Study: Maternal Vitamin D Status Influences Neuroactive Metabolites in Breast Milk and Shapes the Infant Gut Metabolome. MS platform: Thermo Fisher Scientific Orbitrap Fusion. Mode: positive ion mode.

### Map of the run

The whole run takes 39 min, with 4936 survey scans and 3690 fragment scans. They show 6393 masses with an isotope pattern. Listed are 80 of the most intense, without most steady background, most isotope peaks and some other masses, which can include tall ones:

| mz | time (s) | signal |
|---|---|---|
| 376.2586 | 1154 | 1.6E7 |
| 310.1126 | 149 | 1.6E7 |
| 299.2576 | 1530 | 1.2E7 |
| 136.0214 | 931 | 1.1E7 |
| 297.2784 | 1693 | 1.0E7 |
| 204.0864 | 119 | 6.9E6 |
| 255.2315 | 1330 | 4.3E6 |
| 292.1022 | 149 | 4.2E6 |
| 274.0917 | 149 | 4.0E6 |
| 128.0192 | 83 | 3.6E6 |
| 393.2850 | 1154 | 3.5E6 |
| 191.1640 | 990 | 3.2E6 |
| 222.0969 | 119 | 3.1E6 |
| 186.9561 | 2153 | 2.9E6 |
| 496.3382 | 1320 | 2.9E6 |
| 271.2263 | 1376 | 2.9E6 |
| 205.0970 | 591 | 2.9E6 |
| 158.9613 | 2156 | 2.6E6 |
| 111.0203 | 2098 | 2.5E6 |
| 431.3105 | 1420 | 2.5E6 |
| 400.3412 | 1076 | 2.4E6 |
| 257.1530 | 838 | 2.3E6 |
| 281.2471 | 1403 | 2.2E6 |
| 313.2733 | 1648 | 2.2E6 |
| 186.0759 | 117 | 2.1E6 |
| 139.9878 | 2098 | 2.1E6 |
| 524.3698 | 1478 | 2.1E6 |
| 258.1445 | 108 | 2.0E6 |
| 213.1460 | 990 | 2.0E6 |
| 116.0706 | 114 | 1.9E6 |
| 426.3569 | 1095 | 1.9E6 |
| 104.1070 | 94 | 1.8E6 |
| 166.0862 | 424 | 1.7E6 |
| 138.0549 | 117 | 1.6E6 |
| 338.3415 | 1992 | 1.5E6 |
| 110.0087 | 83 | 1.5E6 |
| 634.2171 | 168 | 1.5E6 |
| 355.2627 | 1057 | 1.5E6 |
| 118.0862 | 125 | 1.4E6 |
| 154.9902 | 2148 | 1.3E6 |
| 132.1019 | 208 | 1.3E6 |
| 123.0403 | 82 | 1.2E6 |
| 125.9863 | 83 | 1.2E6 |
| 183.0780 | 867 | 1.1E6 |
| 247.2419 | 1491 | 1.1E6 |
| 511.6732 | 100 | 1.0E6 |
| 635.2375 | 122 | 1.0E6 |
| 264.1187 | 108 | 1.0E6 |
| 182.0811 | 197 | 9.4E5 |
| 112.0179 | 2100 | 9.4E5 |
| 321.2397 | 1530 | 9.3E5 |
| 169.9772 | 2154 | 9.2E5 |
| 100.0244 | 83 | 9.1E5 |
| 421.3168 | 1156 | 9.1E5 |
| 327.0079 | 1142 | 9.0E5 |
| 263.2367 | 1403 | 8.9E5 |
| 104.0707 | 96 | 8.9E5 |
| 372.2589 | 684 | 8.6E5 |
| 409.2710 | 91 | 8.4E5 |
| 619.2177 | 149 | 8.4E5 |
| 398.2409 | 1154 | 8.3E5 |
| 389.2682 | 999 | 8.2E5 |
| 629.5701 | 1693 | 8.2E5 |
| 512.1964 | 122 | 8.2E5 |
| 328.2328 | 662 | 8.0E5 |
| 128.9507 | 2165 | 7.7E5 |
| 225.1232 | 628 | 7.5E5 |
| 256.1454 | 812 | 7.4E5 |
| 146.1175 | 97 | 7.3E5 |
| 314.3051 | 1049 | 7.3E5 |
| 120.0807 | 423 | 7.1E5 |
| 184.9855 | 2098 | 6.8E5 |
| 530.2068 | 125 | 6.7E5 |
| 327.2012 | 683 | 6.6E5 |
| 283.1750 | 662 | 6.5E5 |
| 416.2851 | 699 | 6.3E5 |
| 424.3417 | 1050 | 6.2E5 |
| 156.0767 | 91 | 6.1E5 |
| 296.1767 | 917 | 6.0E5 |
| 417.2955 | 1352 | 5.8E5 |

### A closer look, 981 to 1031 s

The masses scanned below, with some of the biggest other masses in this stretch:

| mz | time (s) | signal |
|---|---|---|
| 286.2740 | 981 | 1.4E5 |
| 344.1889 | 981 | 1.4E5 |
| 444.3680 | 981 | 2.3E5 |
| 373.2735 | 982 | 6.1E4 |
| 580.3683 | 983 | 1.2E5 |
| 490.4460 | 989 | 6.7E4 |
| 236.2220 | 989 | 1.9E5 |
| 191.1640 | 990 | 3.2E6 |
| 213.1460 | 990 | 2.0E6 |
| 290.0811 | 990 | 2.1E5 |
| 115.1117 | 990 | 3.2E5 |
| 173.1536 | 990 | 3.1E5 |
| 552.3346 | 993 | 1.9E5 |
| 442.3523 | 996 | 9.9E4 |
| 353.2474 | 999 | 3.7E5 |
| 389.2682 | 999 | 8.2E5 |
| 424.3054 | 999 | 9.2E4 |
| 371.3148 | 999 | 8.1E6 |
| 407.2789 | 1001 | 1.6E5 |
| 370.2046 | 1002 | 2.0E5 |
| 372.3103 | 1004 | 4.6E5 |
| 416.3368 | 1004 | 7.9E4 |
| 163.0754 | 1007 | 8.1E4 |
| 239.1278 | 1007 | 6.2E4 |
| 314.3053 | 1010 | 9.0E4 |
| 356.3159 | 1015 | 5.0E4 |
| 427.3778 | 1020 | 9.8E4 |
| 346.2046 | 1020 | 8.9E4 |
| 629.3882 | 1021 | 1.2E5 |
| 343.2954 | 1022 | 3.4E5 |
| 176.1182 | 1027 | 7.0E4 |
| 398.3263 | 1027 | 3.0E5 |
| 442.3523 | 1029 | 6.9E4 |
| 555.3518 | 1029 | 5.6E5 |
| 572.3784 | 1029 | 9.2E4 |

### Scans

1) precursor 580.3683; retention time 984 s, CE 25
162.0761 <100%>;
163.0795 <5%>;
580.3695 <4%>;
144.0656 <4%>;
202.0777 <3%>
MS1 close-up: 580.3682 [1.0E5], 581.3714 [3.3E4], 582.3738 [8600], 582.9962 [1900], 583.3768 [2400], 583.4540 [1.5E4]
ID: Ion formula probably C28H54NO11+.
Annotated peaks:
  580.3695: precursor
  162.0761: C6H12NO4+
  144.0656: C6H10NO3+

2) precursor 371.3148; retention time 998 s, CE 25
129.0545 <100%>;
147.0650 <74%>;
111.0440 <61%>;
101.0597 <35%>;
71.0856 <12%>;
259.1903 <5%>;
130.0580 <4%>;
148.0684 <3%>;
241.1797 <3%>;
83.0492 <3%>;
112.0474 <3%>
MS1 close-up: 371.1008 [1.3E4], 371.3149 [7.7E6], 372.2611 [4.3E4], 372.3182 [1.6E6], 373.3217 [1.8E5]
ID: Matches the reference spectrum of Di(2-ethylhexyl) adipate. Formula C22H42O4, ion [M+H]+, structure O(CC(CC)CCCC)C(=O)CCCCC(=O)OCC(CC)CCCC.
Annotated peaks:
  259.1903: C14H27O4+ from *OC(=O)CCCCC(=O)OCC(CC)CCCC
  241.1797: C14H25O3+ from *C(=O)CCCCC(=O)OCC(CC)CCCC
  147.0650: C6H11O4+
  129.0545: C6H9O3+
  111.0440: C6H7O2+
  101.0597: C5H9O2+
  83.0492: C5H7O+
  71.0856: C5H11+

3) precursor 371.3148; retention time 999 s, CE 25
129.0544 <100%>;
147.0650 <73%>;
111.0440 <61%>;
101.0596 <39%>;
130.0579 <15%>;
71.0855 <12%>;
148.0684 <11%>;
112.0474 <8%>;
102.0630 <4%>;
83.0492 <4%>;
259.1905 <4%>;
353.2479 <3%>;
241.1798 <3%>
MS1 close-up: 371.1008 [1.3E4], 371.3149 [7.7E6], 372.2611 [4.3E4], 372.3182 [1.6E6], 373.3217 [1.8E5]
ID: Formula C22H42O4, ion [M+H]+. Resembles Di(2-ethylhexyl) adipate (O=C(CCCCC(=O)OCC(CC)CCCC)OCC(CC)CCCC) but not peak for peak; possibly an isomer.
Annotated peaks:
  259.1905: C14H27O4+ (loss of C8H16)
  241.1798: C14H25O3+ (loss of C8H18O)
  147.0650: C6H11O4+
  129.0544: C6H9O3+
  111.0440: C6H7O2+
  101.0596: C5H9O2+
  83.0492: C5H7O+
  71.0855: C5H11+

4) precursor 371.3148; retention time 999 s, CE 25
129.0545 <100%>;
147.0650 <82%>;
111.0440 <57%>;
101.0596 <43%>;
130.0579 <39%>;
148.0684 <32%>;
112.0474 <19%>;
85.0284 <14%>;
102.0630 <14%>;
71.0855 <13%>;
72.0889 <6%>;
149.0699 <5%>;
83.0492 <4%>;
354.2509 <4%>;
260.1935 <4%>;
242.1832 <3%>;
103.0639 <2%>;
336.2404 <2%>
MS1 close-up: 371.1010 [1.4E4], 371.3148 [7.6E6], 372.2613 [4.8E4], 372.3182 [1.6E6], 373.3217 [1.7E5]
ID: Formula C22H42O4, ion [M+H]+. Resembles Di(2-ethylhexyl) adipate (CCCCC(CC)COC(=O)CCCCC(=O)OCC(CC)CCCC) but not peak for peak; possibly an isomer.
Annotated peaks:
  147.0650: C6H11O4+
  129.0545: C6H9O3+
  111.0440: C6H7O2+
  101.0596: C5H9O2+
  83.0492: C5H7O+
  71.0855: C5H11+

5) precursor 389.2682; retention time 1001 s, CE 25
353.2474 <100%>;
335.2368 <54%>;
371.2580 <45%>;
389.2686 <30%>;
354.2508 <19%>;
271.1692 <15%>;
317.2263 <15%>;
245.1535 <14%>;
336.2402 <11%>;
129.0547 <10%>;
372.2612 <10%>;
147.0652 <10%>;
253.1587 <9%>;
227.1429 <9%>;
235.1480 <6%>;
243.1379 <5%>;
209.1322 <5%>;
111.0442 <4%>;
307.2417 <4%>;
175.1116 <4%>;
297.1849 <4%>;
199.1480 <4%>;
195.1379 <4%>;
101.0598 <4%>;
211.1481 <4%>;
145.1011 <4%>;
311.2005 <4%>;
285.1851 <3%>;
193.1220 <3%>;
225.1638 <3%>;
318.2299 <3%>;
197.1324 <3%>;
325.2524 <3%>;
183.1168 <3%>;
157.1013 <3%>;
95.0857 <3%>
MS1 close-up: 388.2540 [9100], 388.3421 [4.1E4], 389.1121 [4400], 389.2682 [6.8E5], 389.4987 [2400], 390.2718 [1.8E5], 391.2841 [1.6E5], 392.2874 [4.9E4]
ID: Ion formula C24H37O4+; adduct and structure open.
Annotated peaks:
  389.2686: precursor
  371.2580: C24H35O3+ (loss of H2O)
  353.2474: C24H33O2+ (loss of 2 H2O)
  335.2368: C24H31O+ (loss of 3 H2O)
  317.2263: C24H29+
  307.2417: C23H31+
  271.1692: C18H23O2+ (loss of C6H14O2)
  245.1535: C16H21O2+ (loss of C8H16O2)
  243.1379: C16H19O2+ (loss of C8H18O2)
  227.1429: C16H19O+ (loss of C8H18O3)
  209.1322: C16H17+
  199.1480: C15H19+ (loss of C9H18O4)
  175.1116: C12H15O+
  147.0652: C6H11O4+
  129.0547: C6H9O3+
  111.0442: C6H7O2+

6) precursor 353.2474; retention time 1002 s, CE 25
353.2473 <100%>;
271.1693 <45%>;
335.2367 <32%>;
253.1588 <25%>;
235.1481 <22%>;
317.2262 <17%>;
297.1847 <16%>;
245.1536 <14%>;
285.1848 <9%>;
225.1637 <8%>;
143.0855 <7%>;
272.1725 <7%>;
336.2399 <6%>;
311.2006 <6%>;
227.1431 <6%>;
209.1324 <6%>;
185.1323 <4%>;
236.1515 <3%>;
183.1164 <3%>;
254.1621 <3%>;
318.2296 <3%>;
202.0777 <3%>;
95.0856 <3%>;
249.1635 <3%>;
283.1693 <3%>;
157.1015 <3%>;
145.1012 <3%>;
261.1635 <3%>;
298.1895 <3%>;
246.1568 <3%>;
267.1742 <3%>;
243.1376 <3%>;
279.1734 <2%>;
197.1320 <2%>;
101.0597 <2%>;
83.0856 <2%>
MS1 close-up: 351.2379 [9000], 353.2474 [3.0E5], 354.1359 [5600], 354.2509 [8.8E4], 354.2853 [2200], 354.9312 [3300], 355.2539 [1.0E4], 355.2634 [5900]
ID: Appears at about the same time as scan 5, which has this ion among its fragments, so it may be a piece broken off in the ion source. Without that clue: Ion formula C24H33O2+; adduct and structure open. Possibly formed in the source.
Annotated peaks:
  353.2473: precursor
  335.2367: C24H31O+ (loss of H2O)
  317.2262: C24H29+ (loss of 2 H2O)
  311.2006: C21H27O2+ (loss of C3H6)
  297.1847: C20H25O2+ (loss of C4H8)
  285.1848: C19H25O2+ (loss of C5H8)
  283.1693: C19H23O2+ (loss of C5H10)
  279.1734: C20H23O+ (loss of C4H10O)
  271.1693: C18H23O2+ (loss of C6H10)
  267.1742: C19H23O+ (loss of C5H10O)
  253.1588: C18H21O+ (loss of C6H12O)
  249.1635: C19H21+ (loss of C5H12O2)
  245.1536: C16H21O2+ (loss of C8H12)
  243.1376: C16H19O2+ (loss of C8H14)
  235.1481: C18H19+ (loss of C6H14O2)
  227.1431: C16H19O+ (loss of C8H14O)
  225.1637: C17H21+ (loss of C7H12O2)
  209.1324: C16H17+ (loss of C8H16O2)
  197.1320: C15H17+ (loss of C9H16O2)
  185.1323: C14H17+ (loss of C10H16O2)
  183.1164: C14H15+ (loss of C10H18O2)
  157.1015: C12H13+ (loss of C12H20O2)
  145.1012: C11H13+
  143.0855: C11H11+
  101.0597: C5H9O2+
  95.0856: C7H11+
  83.0856: C6H11+

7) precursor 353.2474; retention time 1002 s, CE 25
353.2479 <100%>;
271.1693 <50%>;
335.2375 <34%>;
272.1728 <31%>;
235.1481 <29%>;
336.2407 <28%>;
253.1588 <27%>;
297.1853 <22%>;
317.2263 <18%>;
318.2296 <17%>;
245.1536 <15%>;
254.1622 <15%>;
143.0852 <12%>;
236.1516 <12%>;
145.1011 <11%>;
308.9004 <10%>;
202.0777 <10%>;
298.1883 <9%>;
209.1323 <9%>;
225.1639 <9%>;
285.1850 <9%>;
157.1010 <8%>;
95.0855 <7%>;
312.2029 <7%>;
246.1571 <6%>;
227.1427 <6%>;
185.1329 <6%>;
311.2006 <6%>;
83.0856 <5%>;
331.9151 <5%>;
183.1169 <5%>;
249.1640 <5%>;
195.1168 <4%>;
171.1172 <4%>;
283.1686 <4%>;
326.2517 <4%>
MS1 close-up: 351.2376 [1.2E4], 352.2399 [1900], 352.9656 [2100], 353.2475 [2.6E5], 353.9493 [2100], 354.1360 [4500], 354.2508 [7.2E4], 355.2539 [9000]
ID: Elutes with scan 5, whose fragments include this mass, so it may be a piece formed before the scan. From this scan alone: Ion formula C24H33O2+; adduct and structure open. Class: Steroids and steroid derivatives. Possibly formed in the source.
Annotated peaks:
  353.2479: precursor
  335.2375: C24H31O+ (loss of H2O)
  317.2263: C24H29+ (loss of 2 H2O)
  311.2006: C21H27O2+ (loss of C3H6)
  297.1853: C20H25O2+ (loss of C4H8)
  285.1850: C19H25O2+ (loss of C5H8)
  283.1686: C19H23O2+ (loss of C5H10)
  271.1693: C18H23O2+ (loss of C6H10)
  253.1588: C18H21O+ (loss of C6H12O)
  249.1640: C19H21+ (loss of C5H12O2)
  245.1536: C16H21O2+ (loss of C8H12)
  235.1481: C18H19+ (loss of C6H14O2)
  227.1427: C16H19O+ (loss of C8H14O)
  225.1639: C17H21+ (loss of C7H12O2)
  209.1323: C16H17+ (loss of C8H16O2)
  195.1168: C15H15+ (loss of C9H18O2)
  185.1329: C14H17+ (loss of C10H16O2)
  183.1169: C14H15+ (loss of C10H18O2)
  171.1172: C13H15+ (loss of C11H18O2)
  157.1010: C12H13+ (loss of C12H20O2)
  145.1011: C11H13+
  143.0852: C11H11+
  95.0855: C7H11+
  83.0856: C6H11+

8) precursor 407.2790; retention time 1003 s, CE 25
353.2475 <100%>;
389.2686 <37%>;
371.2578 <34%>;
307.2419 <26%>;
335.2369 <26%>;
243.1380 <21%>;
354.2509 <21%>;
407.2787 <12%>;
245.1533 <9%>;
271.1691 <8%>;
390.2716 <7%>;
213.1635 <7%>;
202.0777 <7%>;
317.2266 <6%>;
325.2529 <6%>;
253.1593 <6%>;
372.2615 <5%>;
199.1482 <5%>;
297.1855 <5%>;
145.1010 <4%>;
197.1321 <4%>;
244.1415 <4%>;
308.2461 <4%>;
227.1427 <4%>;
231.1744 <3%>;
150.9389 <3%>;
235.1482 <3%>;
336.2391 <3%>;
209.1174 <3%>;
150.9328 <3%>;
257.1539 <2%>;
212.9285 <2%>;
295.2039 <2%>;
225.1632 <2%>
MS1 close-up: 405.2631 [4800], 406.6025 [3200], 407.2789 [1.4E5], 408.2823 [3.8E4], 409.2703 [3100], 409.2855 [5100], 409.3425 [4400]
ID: [M+H]+ of C24H38O5; probably 3-alpha-7-beta-12-keto, CC(CCC(=O)O)C1CCC2C3C(O)CC4CC(O)CCC4(C)C3CC(=O)C12C or a near isomer.
Annotated peaks:
  407.2787: precursor
  389.2686: C24H37O4+ (loss of H2O)
  371.2578: C24H35O3+ (loss of 2 H2O)
  353.2475: C24H33O2+ (loss of 3 H2O)
  335.2369: C24H31O+
  325.2529: C23H33O+
  317.2266: C24H29+
  307.2419: C23H31+
  245.1533: C16H21O2+ (loss of C8H18O3)
  213.1635: C16H21+ (loss of C8H18O5)
  199.1482: C15H19+
  197.1321: C15H17+
  145.1010: C11H13+
Ranked candidates for C24H38O5 [M+H]+:
  34% 3-alpha-7-beta-12-keto, CC(CCC(=O)O)C1CCC2C3C(O)CC4CC(O)CCC4(C)C3CC(=O)C12C
  5% 3alpha,12beta-Dihydroxy-11-oxo-5beta-cholan-24-oic Acid, CC(CCC(=O)O)C1CCC2C3CCC4CC(O)CCC4(C)C3C(=O)C(O)C12C
  4% CC(CCC(=O)O)C1CC(=O)C2C3CCC4CC(O)CCC4(C)C3CC(O)C12C
  57% other

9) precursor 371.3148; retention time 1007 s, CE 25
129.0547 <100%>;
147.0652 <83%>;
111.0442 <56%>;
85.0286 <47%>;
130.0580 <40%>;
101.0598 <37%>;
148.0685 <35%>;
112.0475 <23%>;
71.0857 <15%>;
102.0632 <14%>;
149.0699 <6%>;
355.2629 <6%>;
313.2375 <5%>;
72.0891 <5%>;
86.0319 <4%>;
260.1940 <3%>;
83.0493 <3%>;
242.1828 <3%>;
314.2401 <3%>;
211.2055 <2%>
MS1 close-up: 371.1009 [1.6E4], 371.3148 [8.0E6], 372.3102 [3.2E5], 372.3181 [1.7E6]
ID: Likely formula C22H42O4 ([M+H]+, ion C22H43O4+).
Annotated peaks:
  313.2375: C18H33O4+ (loss of C4H10)
  147.0652: C6H11O4+
  129.0547: C6H9O3+
  111.0442: C6H7O2+
  101.0598: C5H9O2+
  85.0286: C4H5O2+
  71.0857: C5H11+

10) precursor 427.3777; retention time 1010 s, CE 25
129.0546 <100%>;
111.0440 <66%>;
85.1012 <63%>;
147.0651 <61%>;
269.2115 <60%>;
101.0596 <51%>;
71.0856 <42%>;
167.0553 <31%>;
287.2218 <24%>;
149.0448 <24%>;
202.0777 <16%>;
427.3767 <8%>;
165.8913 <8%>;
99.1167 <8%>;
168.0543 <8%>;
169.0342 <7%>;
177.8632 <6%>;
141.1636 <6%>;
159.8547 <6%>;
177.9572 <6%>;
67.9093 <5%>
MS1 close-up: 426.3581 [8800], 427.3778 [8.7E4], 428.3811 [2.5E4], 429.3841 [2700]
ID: Likely formula C26H50O4 ([M+H]+, ion C26H51O4+).
Annotated peaks:
  427.3767: precursor
  287.2218: C16H31O4+ (loss of C10H20)
  269.2115: C16H29O3+ (loss of C10H22O)
  147.0651: C6H11O4+
  141.1636: C10H21+
  129.0546: C6H9O3+
  111.0440: C6H7O2+
  101.0596: C5H9O2+
  99.1167: C7H15+
  85.1012: C6H13+
  71.0856: C5H11+
Ranked candidates for C26H50O4 [M+H]+:
  21% bis(8-methylnonyl) hexanedioate, CC(C)CCCCCCCOC(=O)CCCCC(=O)OCCCCCCCC(C)C
  5% didecyl hexanedioate, CCCCCCCCCCOC(=O)CCCCC(=O)OCCCCCCCCCC
  4% CC(C)CCCC(C)CCOC(=O)CCCCC(=O)OCCC(C)CCCC(C)C (in silico)
  4% bis(5-methyl-2-propan-2-ylhexyl) hexanedioate, CC(C)CCC(COC(=O)CCCCC(=O)OCC(CCC(C)C)C(C)C)C(C)C
  4% bis(2-ethyloctyl) hexanedioate, CCCCCCC(CC)COC(=O)CCCCC(=O)OCC(CC)CCCCCC
  62% other

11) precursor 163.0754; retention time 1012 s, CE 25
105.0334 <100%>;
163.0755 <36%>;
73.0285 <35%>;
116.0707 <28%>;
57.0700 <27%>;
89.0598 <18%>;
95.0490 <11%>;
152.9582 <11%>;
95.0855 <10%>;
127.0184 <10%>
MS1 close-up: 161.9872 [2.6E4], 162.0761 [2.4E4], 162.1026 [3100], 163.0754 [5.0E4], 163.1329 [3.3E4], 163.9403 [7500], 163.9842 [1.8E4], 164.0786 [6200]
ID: Ion formula C10H11O2+; adduct and structure open.
Annotated peaks:
  163.0755: precursor
  105.0334: C7H5O+ (loss of C3H6O)
  95.0490: C6H7O+ (loss of C4H4O)
  73.0285: C3H5O2+ (loss of C7H6)

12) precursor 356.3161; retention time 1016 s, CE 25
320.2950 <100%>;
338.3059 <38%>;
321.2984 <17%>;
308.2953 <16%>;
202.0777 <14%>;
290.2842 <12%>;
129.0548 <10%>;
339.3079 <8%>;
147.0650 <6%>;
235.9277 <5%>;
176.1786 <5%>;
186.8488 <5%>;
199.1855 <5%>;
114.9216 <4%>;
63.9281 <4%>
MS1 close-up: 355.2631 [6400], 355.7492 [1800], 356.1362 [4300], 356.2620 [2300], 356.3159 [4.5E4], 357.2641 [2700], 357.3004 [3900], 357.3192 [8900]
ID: Tentatively the lipid Cer 21:1;O2 (C21H41NO3, [M+H]+).
Annotated peaks:
  338.3059: C21H40NO2+ (loss of H2O)
  320.2950: C21H38NO+ (loss of 2 H2O)
  308.2953: C20H38NO+ (loss of CH4O2)
  290.2842: C20H36N+
  129.0548: C6H9O3+

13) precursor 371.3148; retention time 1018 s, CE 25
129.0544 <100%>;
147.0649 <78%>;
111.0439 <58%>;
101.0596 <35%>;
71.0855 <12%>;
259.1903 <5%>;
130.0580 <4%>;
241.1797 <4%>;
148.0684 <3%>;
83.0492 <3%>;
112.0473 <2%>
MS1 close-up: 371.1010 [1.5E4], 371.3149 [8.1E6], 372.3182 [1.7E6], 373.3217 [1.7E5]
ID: [M+H]+, C22H42O4, CCCCC(CC)COC(=O)CCCCC(=O)OCC(CC)CCCC, Di(2-ethylhexyl) adipate [level 2].
Annotated peaks:
  259.1903: C14H27O4+ from *OC(=O)CCCCC(=O)OCC(CC)CCCC
  241.1797: C14H25O3+ from *C(=O)CCCCC(=O)OCC(CC)CCCC
  147.0649: C6H11O4+
  129.0544: C6H9O3+
  111.0439: C6H7O2+
  101.0596: C5H9O2+
  83.0492: C5H7O+
  71.0855: C5H11+

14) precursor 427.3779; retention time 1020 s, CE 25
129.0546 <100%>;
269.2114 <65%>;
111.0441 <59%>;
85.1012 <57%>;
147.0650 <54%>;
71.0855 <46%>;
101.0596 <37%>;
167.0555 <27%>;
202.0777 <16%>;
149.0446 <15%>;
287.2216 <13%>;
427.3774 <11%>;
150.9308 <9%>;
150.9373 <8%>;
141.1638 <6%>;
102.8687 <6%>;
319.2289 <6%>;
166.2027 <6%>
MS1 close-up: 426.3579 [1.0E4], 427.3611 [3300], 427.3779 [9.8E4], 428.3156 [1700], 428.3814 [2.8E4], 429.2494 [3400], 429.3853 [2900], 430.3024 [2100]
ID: Likely formula C26H50O4 ([M+H]+, ion C26H51O4+).
Annotated peaks:
  427.3774: precursor
  287.2216: C16H31O4+ (loss of C10H20)
  269.2114: C16H29O3+ (loss of C10H22O)
  147.0650: C6H11O4+
  141.1638: C10H21+
  129.0546: C6H9O3+
  111.0441: C6H7O2+
  101.0596: C5H9O2+
  85.1012: C6H13+
  71.0855: C5H11+
Ranked candidates for C26H50O4 [M+H]+:
  21% bis(8-methylnonyl) hexanedioate, CC(C)CCCCCCCOC(=O)CCCCC(=O)OCCCCCCCC(C)C
  5% didecyl hexanedioate, CCCCCCCCCCOC(=O)CCCCC(=O)OCCCCCCCCCC
  4% CC(C)CCCC(C)CCOC(=O)CCCCC(=O)OCCC(C)CCCC(C)C (in silico)
  4% bis(5-methyl-2-propan-2-ylhexyl) hexanedioate, CC(C)CCC(COC(=O)CCCCC(=O)OCC(CCC(C)C)C(C)C)C(C)C
  4% bis(2-ethyloctyl) hexanedioate, CCCCCCC(CC)COC(=O)CCCCC(=O)OCC(CC)CCCCCC
  62% other

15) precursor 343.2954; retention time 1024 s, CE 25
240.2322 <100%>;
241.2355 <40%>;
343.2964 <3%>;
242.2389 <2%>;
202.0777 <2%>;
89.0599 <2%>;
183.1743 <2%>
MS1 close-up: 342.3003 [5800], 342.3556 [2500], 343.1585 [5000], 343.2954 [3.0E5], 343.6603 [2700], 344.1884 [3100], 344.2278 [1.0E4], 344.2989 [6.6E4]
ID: Ion formula C19H39N2O3+; adduct and structure open.
Annotated peaks:
  343.2964: precursor
  240.2322: C15H30NO+ (loss of C4H9NO2)

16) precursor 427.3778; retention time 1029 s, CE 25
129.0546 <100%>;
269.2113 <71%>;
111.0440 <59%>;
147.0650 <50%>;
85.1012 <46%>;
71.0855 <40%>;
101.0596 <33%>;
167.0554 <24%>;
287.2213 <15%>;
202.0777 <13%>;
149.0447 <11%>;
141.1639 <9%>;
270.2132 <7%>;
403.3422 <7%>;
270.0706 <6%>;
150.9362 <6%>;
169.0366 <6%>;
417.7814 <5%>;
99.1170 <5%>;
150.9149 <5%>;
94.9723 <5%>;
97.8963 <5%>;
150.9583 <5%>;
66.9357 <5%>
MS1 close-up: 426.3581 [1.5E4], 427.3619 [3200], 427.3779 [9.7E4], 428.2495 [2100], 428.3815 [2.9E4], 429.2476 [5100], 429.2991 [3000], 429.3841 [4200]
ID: Likely formula C26H50O4 ([M+H]+, ion C26H51O4+).
Annotated peaks:
  287.2213: C16H31O4+ (loss of C10H20)
  269.2113: C16H29O3+ (loss of C10H22O)
  147.0650: C6H11O4+
  141.1639: C10H21+
  129.0546: C6H9O3+
  111.0440: C6H7O2+
  101.0596: C5H9O2+
  99.1170: C7H15+
  85.1012: C6H13+
  71.0855: C5H11+
Ranked candidates for C26H50O4 [M+H]+:
  21% bis(8-methylnonyl) hexanedioate, CC(C)CCCCCCCOC(=O)CCCCC(=O)OCCCCCCCC(C)C
  5% didecyl hexanedioate, CCCCCCCCCCOC(=O)CCCCC(=O)OCCCCCCCCCC
  4% CC(C)CCCC(C)CCOC(=O)CCCCC(=O)OCCC(C)CCCC(C)C (in silico)
  4% bis(5-methyl-2-propan-2-ylhexyl) hexanedioate, CC(C)CCC(COC(=O)CCCCC(=O)OCC(CCC(C)C)C(C)C)C(C)C
  4% bis(2-ethyloctyl) hexanedioate, CCCCCCC(CC)COC(=O)CCCCC(=O)OCC(CC)CCCCCC
  62% other

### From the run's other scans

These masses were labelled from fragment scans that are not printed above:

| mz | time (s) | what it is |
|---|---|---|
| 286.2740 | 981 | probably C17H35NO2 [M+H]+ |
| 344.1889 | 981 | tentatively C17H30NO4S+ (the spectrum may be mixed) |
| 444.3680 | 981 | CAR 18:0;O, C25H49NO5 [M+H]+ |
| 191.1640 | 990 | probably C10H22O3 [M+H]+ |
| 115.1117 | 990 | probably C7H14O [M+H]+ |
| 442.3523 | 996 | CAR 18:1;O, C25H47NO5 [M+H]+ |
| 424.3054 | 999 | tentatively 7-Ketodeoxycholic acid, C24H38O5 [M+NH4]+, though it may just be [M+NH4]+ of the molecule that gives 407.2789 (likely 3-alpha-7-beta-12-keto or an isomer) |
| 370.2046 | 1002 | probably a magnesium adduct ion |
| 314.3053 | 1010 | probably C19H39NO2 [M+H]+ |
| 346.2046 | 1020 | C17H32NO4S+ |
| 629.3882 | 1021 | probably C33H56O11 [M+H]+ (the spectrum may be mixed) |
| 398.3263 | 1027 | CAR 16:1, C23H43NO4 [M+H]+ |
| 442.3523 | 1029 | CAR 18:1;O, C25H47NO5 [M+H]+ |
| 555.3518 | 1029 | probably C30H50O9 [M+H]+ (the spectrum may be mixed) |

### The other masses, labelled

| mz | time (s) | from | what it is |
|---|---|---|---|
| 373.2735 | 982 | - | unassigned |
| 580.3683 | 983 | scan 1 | tentatively C28H54NO11+ |
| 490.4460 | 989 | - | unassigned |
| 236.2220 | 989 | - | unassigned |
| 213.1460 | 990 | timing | probably [M+Na]+ of the molecule that gives 191.1640 (C10H22O3) |
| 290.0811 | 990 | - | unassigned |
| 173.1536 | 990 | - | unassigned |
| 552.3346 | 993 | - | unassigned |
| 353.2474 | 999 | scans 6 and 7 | C24H33O2+ |
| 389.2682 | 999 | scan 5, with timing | probably [M+H-H2O]+ of the molecule that gives 407.2789 (likely 3-alpha-7-beta-12-keto or an isomer) |
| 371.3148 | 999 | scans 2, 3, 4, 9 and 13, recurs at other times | putatively Di(2-ethylhexyl) adipate, C22H42O4 [M+H]+, usually a lab contaminant (perhaps background, or a peak's tail) |
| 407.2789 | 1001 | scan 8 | likely 3-alpha-7-beta-12-keto or an isomer, C24H38O5 [M+H]+ |
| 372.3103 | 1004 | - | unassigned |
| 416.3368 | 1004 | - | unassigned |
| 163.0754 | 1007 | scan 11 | C10H11O2+ |
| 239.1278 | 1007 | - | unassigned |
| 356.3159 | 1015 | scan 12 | tentatively Cer 21:1;O2, C21H41NO3 [M+H]+ |
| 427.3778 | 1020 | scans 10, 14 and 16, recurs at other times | probably C26H50O4 [M+H]+ (perhaps background, or a peak's tail) |
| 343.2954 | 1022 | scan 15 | C19H39N2O3+ |
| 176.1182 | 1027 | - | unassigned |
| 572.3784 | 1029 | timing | probably [M+NH4]+ of the molecule that gives 555.3518 (C30H50O9) |

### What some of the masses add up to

- At 990 s, 2 masses probably come from one molecule, C10H22O3: 191.1640 [M+H]+ and 213.1460 [M+Na]+.
- At 1001 s, 2 masses probably come from one molecule, likely 3-alpha-7-beta-12-keto or an isomer (C24H38O5): 407.2789 [M+H]+ and 389.2682 [M+H-H2O]+.
- At 1029 s, 2 masses probably come from one molecule, C30H50O9: 555.3518 [M+H]+ and 572.3784 [M+NH4]+.